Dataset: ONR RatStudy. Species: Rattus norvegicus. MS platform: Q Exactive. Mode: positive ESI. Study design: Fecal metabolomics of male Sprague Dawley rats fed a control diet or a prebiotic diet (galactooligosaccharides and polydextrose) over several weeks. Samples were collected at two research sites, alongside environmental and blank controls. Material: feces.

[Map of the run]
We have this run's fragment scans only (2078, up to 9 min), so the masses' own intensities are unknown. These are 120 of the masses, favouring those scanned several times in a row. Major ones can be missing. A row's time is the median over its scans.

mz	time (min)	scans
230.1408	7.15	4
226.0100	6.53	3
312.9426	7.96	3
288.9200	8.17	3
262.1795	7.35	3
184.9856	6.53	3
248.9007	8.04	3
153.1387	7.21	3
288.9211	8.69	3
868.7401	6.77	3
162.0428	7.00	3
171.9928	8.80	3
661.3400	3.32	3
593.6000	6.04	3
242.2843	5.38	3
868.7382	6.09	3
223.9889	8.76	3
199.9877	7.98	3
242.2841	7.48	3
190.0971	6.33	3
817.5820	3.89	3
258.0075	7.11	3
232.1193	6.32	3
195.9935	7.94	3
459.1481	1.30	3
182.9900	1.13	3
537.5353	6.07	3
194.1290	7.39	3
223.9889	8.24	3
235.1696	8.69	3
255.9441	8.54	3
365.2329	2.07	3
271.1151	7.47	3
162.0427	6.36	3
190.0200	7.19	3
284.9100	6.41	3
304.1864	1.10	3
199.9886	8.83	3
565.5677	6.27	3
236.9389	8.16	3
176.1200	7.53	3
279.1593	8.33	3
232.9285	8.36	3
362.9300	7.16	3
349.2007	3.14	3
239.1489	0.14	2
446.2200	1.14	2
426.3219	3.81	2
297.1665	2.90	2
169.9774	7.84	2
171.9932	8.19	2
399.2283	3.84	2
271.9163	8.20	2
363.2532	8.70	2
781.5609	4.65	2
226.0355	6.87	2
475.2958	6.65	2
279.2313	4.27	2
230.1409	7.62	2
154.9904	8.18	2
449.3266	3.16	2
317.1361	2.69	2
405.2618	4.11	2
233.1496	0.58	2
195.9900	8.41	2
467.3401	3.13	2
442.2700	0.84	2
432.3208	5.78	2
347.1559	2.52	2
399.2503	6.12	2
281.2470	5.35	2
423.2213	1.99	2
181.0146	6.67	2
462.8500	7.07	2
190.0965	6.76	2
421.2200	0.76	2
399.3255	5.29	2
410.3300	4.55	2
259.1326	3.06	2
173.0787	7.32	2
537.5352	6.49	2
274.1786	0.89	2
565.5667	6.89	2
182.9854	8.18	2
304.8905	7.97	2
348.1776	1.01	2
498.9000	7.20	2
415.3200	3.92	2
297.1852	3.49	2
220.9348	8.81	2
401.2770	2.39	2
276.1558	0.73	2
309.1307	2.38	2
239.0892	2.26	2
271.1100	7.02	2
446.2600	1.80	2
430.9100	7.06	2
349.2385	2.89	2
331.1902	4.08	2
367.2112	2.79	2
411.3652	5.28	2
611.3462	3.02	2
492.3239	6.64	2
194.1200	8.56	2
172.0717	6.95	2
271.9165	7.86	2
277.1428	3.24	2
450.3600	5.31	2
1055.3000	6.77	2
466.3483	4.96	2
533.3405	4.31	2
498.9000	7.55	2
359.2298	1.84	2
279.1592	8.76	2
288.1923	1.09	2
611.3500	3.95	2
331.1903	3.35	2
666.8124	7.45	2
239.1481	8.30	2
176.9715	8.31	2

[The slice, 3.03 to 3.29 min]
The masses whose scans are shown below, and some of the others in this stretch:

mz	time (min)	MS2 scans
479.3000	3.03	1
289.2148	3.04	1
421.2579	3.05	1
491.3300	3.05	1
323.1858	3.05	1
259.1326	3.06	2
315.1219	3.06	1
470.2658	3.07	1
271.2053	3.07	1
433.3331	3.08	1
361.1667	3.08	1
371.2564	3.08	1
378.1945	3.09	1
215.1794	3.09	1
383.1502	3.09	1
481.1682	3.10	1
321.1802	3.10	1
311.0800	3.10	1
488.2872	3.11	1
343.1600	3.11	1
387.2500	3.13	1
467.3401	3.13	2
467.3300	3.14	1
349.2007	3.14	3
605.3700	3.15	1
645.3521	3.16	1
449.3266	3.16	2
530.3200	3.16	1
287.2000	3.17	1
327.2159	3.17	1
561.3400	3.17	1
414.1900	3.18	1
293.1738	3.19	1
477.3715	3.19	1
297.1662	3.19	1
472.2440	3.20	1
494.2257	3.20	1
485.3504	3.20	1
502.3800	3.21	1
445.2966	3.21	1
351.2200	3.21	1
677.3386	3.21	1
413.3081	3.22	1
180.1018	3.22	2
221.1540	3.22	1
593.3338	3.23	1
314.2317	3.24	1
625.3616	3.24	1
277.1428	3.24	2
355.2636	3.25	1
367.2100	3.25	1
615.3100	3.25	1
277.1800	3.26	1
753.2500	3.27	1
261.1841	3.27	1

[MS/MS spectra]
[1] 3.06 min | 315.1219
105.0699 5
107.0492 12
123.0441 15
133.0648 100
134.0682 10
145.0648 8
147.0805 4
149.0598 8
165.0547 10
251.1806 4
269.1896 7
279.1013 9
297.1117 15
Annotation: C18H19O5+; most likely C18H18O5 as [M+H]+. No structure assigned. Estimated probability 0.96. Class: Furanoid lignans.
Chance of each structure for C18H18O5 [M+H]+:
  5-Hydroxyenterolactone, O=C1OCC(Cc2cccc(O)c2)C1Cc1cc(O)cc(O)c1 26%
  4'-Hydroxyenterolactone, O=C1OCC(Cc2ccc(O)c(O)c2)C1Cc1cccc(O)c1 10%
  4-Hydroxyenterolactone, O=C1OCC(Cc2cccc(O)c2)C1Cc1ccc(O)c(O)c1 8%
  6'-Hydroxyenterolactone, O=C1OCC(Cc2cc(O)ccc2O)C1Cc1cccc(O)c1 4%
  6-Hydroxyenterolactone, O=C1OCC(Cc2cccc(O)c2)C1Cc1cc(O)ccc1O 4%
  none of these 48%
Annotated peaks:
  105.0699 C8H9+
  107.0492 C7H7O+
  123.0441 C7H7O2+
  133.0648 C9H9O+
  145.0648 C10H9O+
  147.0805 C10H11O+
  149.0598 C9H9O2+
  165.0547 C9H9O3+
  279.1013 C18H15O3+ (loss of 2 H2O)
  297.1117 C18H17O4+ (loss of H2O)

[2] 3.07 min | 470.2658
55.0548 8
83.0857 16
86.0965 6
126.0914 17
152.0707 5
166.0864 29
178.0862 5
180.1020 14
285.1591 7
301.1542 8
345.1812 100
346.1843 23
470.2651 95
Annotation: Small ions: 86.0965 C5H12N+, 83.0857 C6H11+, 55.0548 C4H7+. Candidate ion formulas, none certain: C26H36N3O5+ 0.12.

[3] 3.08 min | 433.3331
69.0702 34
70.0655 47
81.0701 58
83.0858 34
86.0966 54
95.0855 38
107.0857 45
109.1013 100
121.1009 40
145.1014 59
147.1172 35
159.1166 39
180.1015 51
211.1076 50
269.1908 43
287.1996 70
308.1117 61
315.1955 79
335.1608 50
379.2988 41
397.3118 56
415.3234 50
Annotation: Precursor loses H2O to 415.3234, 2 H2O to 397.3118. Small ions: 159.1166 C12H15+, 147.1172 C11H15+, 145.1014 C11H13+, 121.1009 C9H13+, 109.1013 C8H13+, 107.0857 C8H11+, 95.0855 C7H11+, 86.0966 C5H12N+, 83.0858 C6H11+, 81.0701 C6H9+, 70.0655 C4H8N+, 69.0702 C5H9+. Possible markers: 86.0966 (leucine or isoleucine immonium), 70.0655 (proline immonium).

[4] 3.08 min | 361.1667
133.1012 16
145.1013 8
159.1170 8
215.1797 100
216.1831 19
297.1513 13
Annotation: Best ion formula, uncertain: C20H25O6+. Estimated probability 0.74.
Annotated peaks:
  133.1012 C10H13+
  145.1013 C11H13+
  159.1170 C12H15+
  215.1797 C16H23+

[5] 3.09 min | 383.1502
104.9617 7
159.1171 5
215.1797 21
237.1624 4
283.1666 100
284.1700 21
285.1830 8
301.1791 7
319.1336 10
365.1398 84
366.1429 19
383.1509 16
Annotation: Best ion formula, uncertain: C17H28NaO6S+. Estimated probability 0.64.
Annotated peaks:
  104.9617 H2NaO3S+
  159.1171 C12H15+
  215.1797 C16H23+
  285.1830 C17H26NaO2+ (loss of H2O4S)
  301.1791 C17H26NaO3+ (loss of H2O3S)
  319.1336 C16H24NaO3S+ (loss of CH2O2 + H2O)
  365.1398 C17H26NaO5S+ (loss of H2O)
  383.1509 precursor

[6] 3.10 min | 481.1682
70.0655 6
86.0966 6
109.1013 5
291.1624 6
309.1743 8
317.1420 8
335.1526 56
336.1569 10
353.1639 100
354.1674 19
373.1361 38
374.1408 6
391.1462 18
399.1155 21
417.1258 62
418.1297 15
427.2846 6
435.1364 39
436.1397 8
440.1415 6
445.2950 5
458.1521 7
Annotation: Small ions: 109.1013 C8H13+, 86.0966 C5H12N+, 70.0655 C4H8N+.

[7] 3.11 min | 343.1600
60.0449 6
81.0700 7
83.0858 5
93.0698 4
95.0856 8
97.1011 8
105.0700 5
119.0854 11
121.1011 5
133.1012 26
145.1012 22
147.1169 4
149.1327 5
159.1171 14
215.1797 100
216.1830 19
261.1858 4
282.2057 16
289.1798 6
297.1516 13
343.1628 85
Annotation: Small ions: 133.1012 C10H13+, 121.1011 C9H13+, 119.0854 C9H11+, 105.0700 C8H9+, 97.1011 C7H13+, 95.0856 C7H11+, 83.0858 C6H11+, 81.0700 C6H9+, 60.0449 C2H6NO+.

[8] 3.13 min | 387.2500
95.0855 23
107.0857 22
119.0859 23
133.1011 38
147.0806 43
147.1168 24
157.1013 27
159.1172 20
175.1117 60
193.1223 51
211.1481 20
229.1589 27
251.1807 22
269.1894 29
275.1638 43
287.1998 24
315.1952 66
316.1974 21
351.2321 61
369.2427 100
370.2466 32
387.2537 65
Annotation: Small ions: 159.1172 C12H15+, 157.1013 C12H13+, 147.1168 C11H15+, 133.1011 C10H13+, 119.0859 C9H11+, 107.0857 C8H11+, 95.0855 C7H11+.

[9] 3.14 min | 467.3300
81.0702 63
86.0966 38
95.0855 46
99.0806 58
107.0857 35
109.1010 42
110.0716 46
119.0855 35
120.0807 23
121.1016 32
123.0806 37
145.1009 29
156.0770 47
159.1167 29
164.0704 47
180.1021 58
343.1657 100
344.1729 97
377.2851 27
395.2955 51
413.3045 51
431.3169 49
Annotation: Small ions: 159.1167 C12H15+, 145.1009 C11H13+, 121.1016 C9H13+, 120.0807 C8H10N+, 119.0855 C9H11+, 109.1010 C8H13+, 107.0857 C8H11+, 95.0855 C7H11+, 86.0966 C5H12N+, 81.0702 C6H9+. Possible markers: 120.0807 (phenylalanine immonium), 86.0966 (leucine or isoleucine immonium).

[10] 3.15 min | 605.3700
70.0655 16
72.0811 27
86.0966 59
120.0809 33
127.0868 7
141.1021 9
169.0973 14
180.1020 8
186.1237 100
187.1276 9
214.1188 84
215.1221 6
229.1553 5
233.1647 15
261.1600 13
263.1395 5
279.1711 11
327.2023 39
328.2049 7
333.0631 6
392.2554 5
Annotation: C30H49N6O7+; most likely C30H48N6O7 as [M+H]+. No structure assigned. Estimated probability 0.99.
Annotated peaks:
  70.0655 C4H8N+
  72.0811 C4H10N+
  86.0966 C5H12N+
  120.0809 C8H10N+
  127.0868 C6H11N2O+
  141.1021 C7H13N2O+
  169.0973 C8H13N2O2+
  180.1020 C10H14NO2+
  186.1237 C8H16N3O2+
  214.1188 C9H16N3O3+
  229.1553 C11H21N2O3+
  233.1647 C14H21N2O+
  261.1600 C15H21N2O2+
  263.1395 C14H19N2O3+
  279.1711 C15H23N2O3+
  327.2023 C15H27N4O4+
  392.2554 C21H34N3O4+

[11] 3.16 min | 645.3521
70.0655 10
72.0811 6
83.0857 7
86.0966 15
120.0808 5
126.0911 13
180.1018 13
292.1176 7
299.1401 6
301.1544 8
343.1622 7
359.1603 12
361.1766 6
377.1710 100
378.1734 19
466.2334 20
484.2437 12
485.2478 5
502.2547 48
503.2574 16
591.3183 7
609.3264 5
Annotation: C33H49N4O9+; most likely C33H48N4O9 as [M+H]+. No structure assigned. Estimated probability 0.76.
Annotated peaks:
  70.0655 C4H8N+
  72.0811 C4H10N+
  83.0857 C6H11+
  86.0966 C5H12N+
  120.0808 C8H10N+
  126.0911 C7H12NO+
  180.1018 C10H14NO2+
  292.1176 C15H18NO5+
  299.1401 C17H19N2O3+
  301.1544 C17H21N2O3+
  343.1622 C14H23N4O6+
  359.1603 C19H23N2O5+
  361.1766 C19H25N2O5+
  377.1710 C19H25N2O6+
  466.2334 C26H32N3O5+
  484.2437 C26H34N3O6+
  502.2547 C26H36N3O7+
  591.3183 C33H43N4O6+ (loss of 3 H2O)
  609.3264 C33H45N4O7+ (loss of 2 H2O)

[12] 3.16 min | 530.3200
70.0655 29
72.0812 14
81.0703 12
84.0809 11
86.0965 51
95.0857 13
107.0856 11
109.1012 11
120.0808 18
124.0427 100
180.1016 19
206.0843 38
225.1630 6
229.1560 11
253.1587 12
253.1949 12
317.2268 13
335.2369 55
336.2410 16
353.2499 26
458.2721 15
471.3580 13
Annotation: Small ions: 120.0808 C8H10N+, 109.1012 C8H13+, 107.0856 C8H11+, 95.0857 C7H11+, 86.0965 C5H12N+, 84.0809 C5H10N+, 81.0703 C6H9+, 72.0812 C4H10N+, 70.0655 C4H8N+. Possible markers: 120.0808 (phenylalanine immonium), 86.0965 (leucine or isoleucine immonium), 70.0655 (proline immonium).

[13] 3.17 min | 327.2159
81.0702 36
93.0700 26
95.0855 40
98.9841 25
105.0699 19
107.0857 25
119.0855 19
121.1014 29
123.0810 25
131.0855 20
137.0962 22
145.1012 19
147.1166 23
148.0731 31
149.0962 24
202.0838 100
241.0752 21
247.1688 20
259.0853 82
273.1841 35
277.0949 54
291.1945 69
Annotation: C18H31O5+; most likely C18H30O5 as [M+H]+. No structure assigned. Estimated probability 0.82.
Annotated peaks:
  81.0702 C6H9+
  93.0700 C7H9+
  95.0855 C7H11+
  105.0699 C8H9+
  107.0857 C8H11+
  119.0855 C9H11+
  121.1014 C9H13+
  123.0810 C8H11O+
  131.0855 C10H11+
  137.0962 C9H13O+
  145.1012 C11H13+
  147.1166 C11H15+
  149.0962 C10H13O+
  247.1688 C16H23O2+
  273.1841 C18H25O2+ (loss of 3 H2O)
  291.1945 C18H27O3+ (loss of 2 H2O)

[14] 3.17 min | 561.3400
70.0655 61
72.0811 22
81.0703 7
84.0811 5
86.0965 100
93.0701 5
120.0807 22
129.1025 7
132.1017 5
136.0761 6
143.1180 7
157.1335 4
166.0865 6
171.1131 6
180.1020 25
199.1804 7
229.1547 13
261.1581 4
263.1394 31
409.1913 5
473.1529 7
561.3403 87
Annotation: Small ions: 136.0761 C8H10NO+, 120.0807 C8H10N+, 86.0965 C5H12N+, 81.0703 C6H9+, 72.0811 C4H10N+, 70.0655 C4H8N+. Possible markers: 120.0807 (phenylalanine immonium), 86.0965 (leucine or isoleucine immonium), 70.0655 (proline immonium).

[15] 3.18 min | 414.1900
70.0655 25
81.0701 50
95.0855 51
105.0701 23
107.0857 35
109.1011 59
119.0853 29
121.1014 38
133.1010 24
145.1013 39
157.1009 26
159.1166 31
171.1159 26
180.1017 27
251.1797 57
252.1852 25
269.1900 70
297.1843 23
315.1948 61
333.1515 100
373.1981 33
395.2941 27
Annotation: Small ions: 159.1166 C12H15+, 157.1009 C12H13+, 145.1013 C11H13+, 133.1010 C10H13+, 121.1014 C9H13+, 119.0853 C9H11+, 109.1011 C8H13+, 107.0857 C8H11+, 105.0701 C8H9+, 95.0855 C7H11+, 81.0701 C6H9+, 70.0655 C4H8N+. Possible markers: 70.0655 (proline immonium).

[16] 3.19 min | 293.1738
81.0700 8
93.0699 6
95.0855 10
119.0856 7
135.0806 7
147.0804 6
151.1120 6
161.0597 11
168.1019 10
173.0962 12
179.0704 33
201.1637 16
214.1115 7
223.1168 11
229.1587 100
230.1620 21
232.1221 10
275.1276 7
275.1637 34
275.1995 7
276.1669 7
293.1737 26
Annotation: Best ion formula, uncertain: C17H25O4+. Estimated probability 0.80.
Annotated peaks:
  81.0700 C6H9+
  93.0699 C7H9+
  95.0855 C7H11+
  119.0856 C9H11+
  135.0806 C9H11O+
  147.0804 C10H11O+
  151.1120 C10H15O+
  161.0597 C10H9O2+
  173.0962 C12H13O+
  179.0704 C10H11O3+
  201.1637 C15H21+ (loss of C2H4O4)
  229.1587 C16H21O+ (loss of CH2O2 + H2O)
  275.1637 C17H23O3+ (loss of H2O)
  293.1737 precursor

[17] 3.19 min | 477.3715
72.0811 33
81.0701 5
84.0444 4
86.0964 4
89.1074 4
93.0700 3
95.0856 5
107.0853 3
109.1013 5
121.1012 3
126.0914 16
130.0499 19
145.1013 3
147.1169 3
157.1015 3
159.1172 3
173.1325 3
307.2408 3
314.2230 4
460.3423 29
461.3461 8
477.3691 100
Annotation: C28H49N2O4+; most likely C28H48N2O4 as [M+H]+. No structure assigned. Estimated probability 0.82. Class: Steroids and steroid derivatives.
Chance of each structure for C28H48N2O4 [M+H]+:
  CC(CCC(=O)NCCCCN)C1CCC2C3C(=O)C(O)C4CC(O)CCC4(C)C3CCC12C (in silico) 11%
  CC(CCC(=O)NCCCCN)C1CCC2C3C(=O)CC4CC(O)CCC4(C)C3CC(O)C12C (in silico) 3%
  none of these 86%
Annotated peaks:
  72.0811 C4H10N+
  81.0701 C6H9+
  84.0444 C4H6NO+
  86.0964 C5H12N+
  89.1074 C4H13N2+
  93.0700 C7H9+
  95.0856 C7H11+
  107.0853 C8H11+
  109.1013 C8H13+
  121.1012 C9H13+
  126.0914 C7H12NO+
  130.0499 C5H8NO3+
  145.1013 C11H13+
  147.1169 C11H15+
  157.1015 C12H13+
  159.1172 C12H15+
  173.1325 C13H17+
  314.2230 C21H30O2+•
  460.3423 C28H46NO4+ (loss of NH3)
  477.3691 precursor

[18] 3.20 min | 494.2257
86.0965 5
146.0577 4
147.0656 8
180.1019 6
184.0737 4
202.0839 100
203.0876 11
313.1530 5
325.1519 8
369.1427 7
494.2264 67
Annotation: Best ion formula, uncertain: C22H32N5O8+. This spectrum alone may not be enough to confirm it. Estimated probability 0.59.
Chance of each structure for C22H31N5O8 [M+H]+:
  CC(C)C(NC(=O)C(N)Cc1ccccc1)C(=O)NC(CC(N)=O)C(=O)NC(CC(=O)O)C(=O)O (in silico) 10%
  none of these 90%
Annotated peaks:
  86.0965 C5H12N+
  180.1019 C10H14NO2+
  325.1519 C14H21N4O5+
  494.2264 precursor

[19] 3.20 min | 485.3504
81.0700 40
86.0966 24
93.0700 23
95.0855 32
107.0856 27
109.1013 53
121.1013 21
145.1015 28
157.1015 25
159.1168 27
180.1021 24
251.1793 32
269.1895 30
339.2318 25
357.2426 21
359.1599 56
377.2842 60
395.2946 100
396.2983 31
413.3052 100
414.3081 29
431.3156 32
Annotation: Small ions: 159.1168 C12H15+, 157.1015 C12H13+, 145.1015 C11H13+, 121.1013 C9H13+, 109.1013 C8H13+, 107.0856 C8H11+, 95.0855 C7H11+, 93.0700 C7H9+, 86.0966 C5H12N+, 81.0700 C6H9+. Possible markers: 86.0966 (leucine or isoleucine immonium).

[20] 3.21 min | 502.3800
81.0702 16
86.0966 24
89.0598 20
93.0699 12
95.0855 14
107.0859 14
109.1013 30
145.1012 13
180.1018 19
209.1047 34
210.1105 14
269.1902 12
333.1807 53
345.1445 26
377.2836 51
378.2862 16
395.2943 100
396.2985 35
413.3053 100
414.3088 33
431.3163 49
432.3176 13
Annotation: Small ions: 145.1012 C11H13+, 109.1013 C8H13+, 107.0859 C8H11+, 95.0855 C7H11+, 93.0699 C7H9+, 89.0598 C4H9O2+, 86.0966 C5H12N+, 81.0702 C6H9+. Possible markers: 89.0598 (polyethylene glycol unit), 86.0966 (leucine or isoleucine immonium).

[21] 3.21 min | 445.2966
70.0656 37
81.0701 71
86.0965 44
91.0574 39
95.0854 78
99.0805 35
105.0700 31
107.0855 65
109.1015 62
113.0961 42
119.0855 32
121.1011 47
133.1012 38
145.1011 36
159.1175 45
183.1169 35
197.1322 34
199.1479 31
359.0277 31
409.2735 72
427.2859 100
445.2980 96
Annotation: Precursor loses H2O to 427.2859. Small ions: 159.1175 C12H15+, 145.1011 C11H13+, 133.1012 C10H13+, 121.1011 C9H13+, 119.0855 C9H11+, 109.1015 C8H13+, 107.0855 C8H11+, 105.0700 C8H9+, 95.0854 C7H11+, 86.0965 C5H12N+, 81.0701 C6H9+, 70.0656 C4H8N+. Possible markers: 86.0965 (leucine or isoleucine immonium), 70.0656 (proline immonium).

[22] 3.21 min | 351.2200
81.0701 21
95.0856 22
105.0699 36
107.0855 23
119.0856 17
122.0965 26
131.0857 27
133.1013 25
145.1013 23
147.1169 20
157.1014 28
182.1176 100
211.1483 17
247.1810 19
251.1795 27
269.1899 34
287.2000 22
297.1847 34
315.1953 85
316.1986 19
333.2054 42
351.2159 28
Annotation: Best ion formula, uncertain: C20H31O5+. Estimated probability 0.80.
Annotated peaks:
  81.0701 C6H9+
  95.0856 C7H11+
  105.0699 C8H9+
  107.0855 C8H11+
  119.0856 C9H11+
  131.0857 C10H11+
  133.1013 C10H13+
  145.1013 C11H13+
  147.1169 C11H15+
  157.1014 C12H13+
  251.1795 C19H23+
  269.1899 C19H25O+
  287.2000 C19H27O2+ (loss of CH2O2 + H2O)
  297.1847 C20H25O2+ (loss of 3 H2O)
  315.1953 C20H27O3+ (loss of 2 H2O)
  333.2054 C20H29O4+ (loss of H2O)
  351.2159 precursor

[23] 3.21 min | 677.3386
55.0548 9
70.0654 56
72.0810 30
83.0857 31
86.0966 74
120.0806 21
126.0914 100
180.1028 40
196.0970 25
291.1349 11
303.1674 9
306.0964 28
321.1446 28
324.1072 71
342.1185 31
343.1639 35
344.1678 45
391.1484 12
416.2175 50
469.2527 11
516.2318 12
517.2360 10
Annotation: Small ions: 120.0806 C8H10N+, 86.0966 C5H12N+, 83.0857 C6H11+, 72.0810 C4H10N+, 70.0654 C4H8N+, 55.0548 C4H7+. Possible markers: 120.0806 (phenylalanine immonium), 86.0966 (leucine or isoleucine immonium), 70.0654 (proline immonium).

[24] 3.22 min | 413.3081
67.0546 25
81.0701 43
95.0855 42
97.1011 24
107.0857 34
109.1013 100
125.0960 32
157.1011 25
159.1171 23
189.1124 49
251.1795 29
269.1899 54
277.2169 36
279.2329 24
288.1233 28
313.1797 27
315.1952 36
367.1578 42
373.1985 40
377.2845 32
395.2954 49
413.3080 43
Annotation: Small ions: 159.1171 C12H15+, 157.1011 C12H13+, 109.1013 C8H13+, 107.0857 C8H11+, 97.1011 C7H13+, 95.0855 C7H11+, 81.0701 C6H9+, 67.0546 C5H7+.

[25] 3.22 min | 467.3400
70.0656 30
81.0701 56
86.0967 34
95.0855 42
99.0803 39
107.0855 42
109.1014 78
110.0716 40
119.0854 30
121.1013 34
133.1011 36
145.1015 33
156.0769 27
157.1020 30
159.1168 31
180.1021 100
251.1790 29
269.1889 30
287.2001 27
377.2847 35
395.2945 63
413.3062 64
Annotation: Small ions: 159.1168 C12H15+, 157.1020 C12H13+, 145.1015 C11H13+, 133.1011 C10H13+, 121.1013 C9H13+, 119.0854 C9H11+, 109.1014 C8H13+, 107.0855 C8H11+, 95.0855 C7H11+, 86.0967 C5H12N+, 81.0701 C6H9+, 70.0656 C4H8N+. Possible markers: 86.0967 (leucine or isoleucine immonium), 70.0656 (proline immonium).

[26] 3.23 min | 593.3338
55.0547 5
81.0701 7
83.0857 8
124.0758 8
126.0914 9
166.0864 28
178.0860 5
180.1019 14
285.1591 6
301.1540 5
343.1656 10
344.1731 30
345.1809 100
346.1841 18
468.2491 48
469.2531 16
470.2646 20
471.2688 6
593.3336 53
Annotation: [M+H]+ of C33H44N4O6; best candidate, uncertain: Urobilinogen, CCC1=C(C)C(Cc2[nH]c(Cc3[nH]c(CC4NC(=O)C(C)=C4CC)c(C)c3CCC(=O)O)c(CCC(=O)O)c2C)NC1=O. Estimated probability 0.53. Class: Tetrapyrroles and derivatives.
Chance of each structure for C33H44N4O6 [M+H]+:
  Urobilinogen, CCC1=C(C)C(Cc2[nH]c(Cc3[nH]c(CC4NC(=O)C(C)=C4CC)c(C)c3CCC(=O)O)c(CCC(=O)O)c2C)NC1=O 53%
  none of these 47%
Annotated peaks:
  55.0547 C4H7+
  81.0701 C6H9+
  83.0857 C6H11+
  124.0758 C7H10NO+
  126.0914 C7H12NO+
  166.0864 C9H12NO2+
  178.0860 C10H12NO2+
  180.1019 C10H14NO2+
  285.1591 C17H21N2O2+
  301.1540 C17H21N2O3+
  343.1656 C19H23N2O4+
  344.1731 C19H24N2O4+•
  345.1809 C19H25N2O4+
  468.2491 C26H34N3O5+
  470.2646 C26H36N3O5+
  593.3336 precursor

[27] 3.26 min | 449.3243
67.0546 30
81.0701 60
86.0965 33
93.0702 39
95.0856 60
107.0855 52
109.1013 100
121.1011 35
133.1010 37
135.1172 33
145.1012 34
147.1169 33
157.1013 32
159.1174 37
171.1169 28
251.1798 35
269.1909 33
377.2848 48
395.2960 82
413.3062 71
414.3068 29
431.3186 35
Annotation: Small ions: 171.1169 C13H15+, 159.1174 C12H15+, 157.1013 C12H13+, 147.1169 C11H15+, 145.1012 C11H13+, 135.1172 C10H15+, 133.1010 C10H13+, 121.1011 C9H13+, 109.1013 C8H13+, 107.0855 C8H11+, 95.0856 C7H11+, 93.0702 C7H9+, 86.0965 C5H12N+, 81.0701 C6H9+, 67.0546 C5H7+. Possible markers: 86.0965 (leucine or isoleucine immonium).

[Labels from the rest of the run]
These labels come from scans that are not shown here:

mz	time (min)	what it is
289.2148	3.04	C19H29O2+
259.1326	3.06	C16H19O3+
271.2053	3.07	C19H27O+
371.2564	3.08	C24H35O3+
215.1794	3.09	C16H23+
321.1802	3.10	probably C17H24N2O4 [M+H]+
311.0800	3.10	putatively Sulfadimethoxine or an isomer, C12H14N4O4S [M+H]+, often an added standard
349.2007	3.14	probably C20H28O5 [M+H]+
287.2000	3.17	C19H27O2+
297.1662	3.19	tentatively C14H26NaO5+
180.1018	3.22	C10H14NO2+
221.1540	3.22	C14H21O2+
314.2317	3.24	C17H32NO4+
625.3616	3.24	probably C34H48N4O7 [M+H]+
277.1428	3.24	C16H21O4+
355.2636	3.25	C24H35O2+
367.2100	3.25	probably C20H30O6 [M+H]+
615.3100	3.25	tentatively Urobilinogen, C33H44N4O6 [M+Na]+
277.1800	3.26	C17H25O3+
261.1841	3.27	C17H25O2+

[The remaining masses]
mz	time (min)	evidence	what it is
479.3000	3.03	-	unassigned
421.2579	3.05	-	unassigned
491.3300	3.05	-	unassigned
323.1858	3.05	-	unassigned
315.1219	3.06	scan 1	probably C18H18O5 [M+H]+
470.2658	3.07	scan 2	unassigned
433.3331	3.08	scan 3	unassigned
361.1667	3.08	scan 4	tentatively C20H25O6+
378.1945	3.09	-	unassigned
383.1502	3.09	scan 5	tentatively C17H28NaO6S+
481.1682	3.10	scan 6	unassigned
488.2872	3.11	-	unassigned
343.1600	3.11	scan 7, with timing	probably [M+Na]+ of the molecule that gives 321.1802 (C17H24N2O4)
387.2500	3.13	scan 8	unassigned
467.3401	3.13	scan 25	unassigned
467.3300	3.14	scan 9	unassigned
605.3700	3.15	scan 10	probably C30H48N6O7 [M+H]+
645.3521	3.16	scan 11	probably C33H48N4O9 [M+H]+
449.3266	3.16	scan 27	unassigned
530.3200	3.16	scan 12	unassigned
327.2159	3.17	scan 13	probably C18H30O5 [M+H]+
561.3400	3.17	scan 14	unassigned
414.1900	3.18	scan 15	unassigned
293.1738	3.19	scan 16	tentatively C17H25O4+
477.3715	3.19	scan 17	probably C28H48N2O4 [M+H]+
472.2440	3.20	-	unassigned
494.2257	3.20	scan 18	tentatively C22H32N5O8+
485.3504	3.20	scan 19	unassigned
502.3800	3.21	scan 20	unassigned
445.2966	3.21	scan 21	unassigned
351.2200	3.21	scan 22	tentatively C20H31O5+
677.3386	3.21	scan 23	unassigned
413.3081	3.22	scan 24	unassigned
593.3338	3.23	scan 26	tentatively Urobilinogen, C33H44N4O6 [M+H]+
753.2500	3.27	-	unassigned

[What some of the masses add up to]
- At 3.10 min, 2 masses probably come from one molecule, C17H24N2O4: 321.1802 [M+H]+ and 343.1600 [M+Na]+.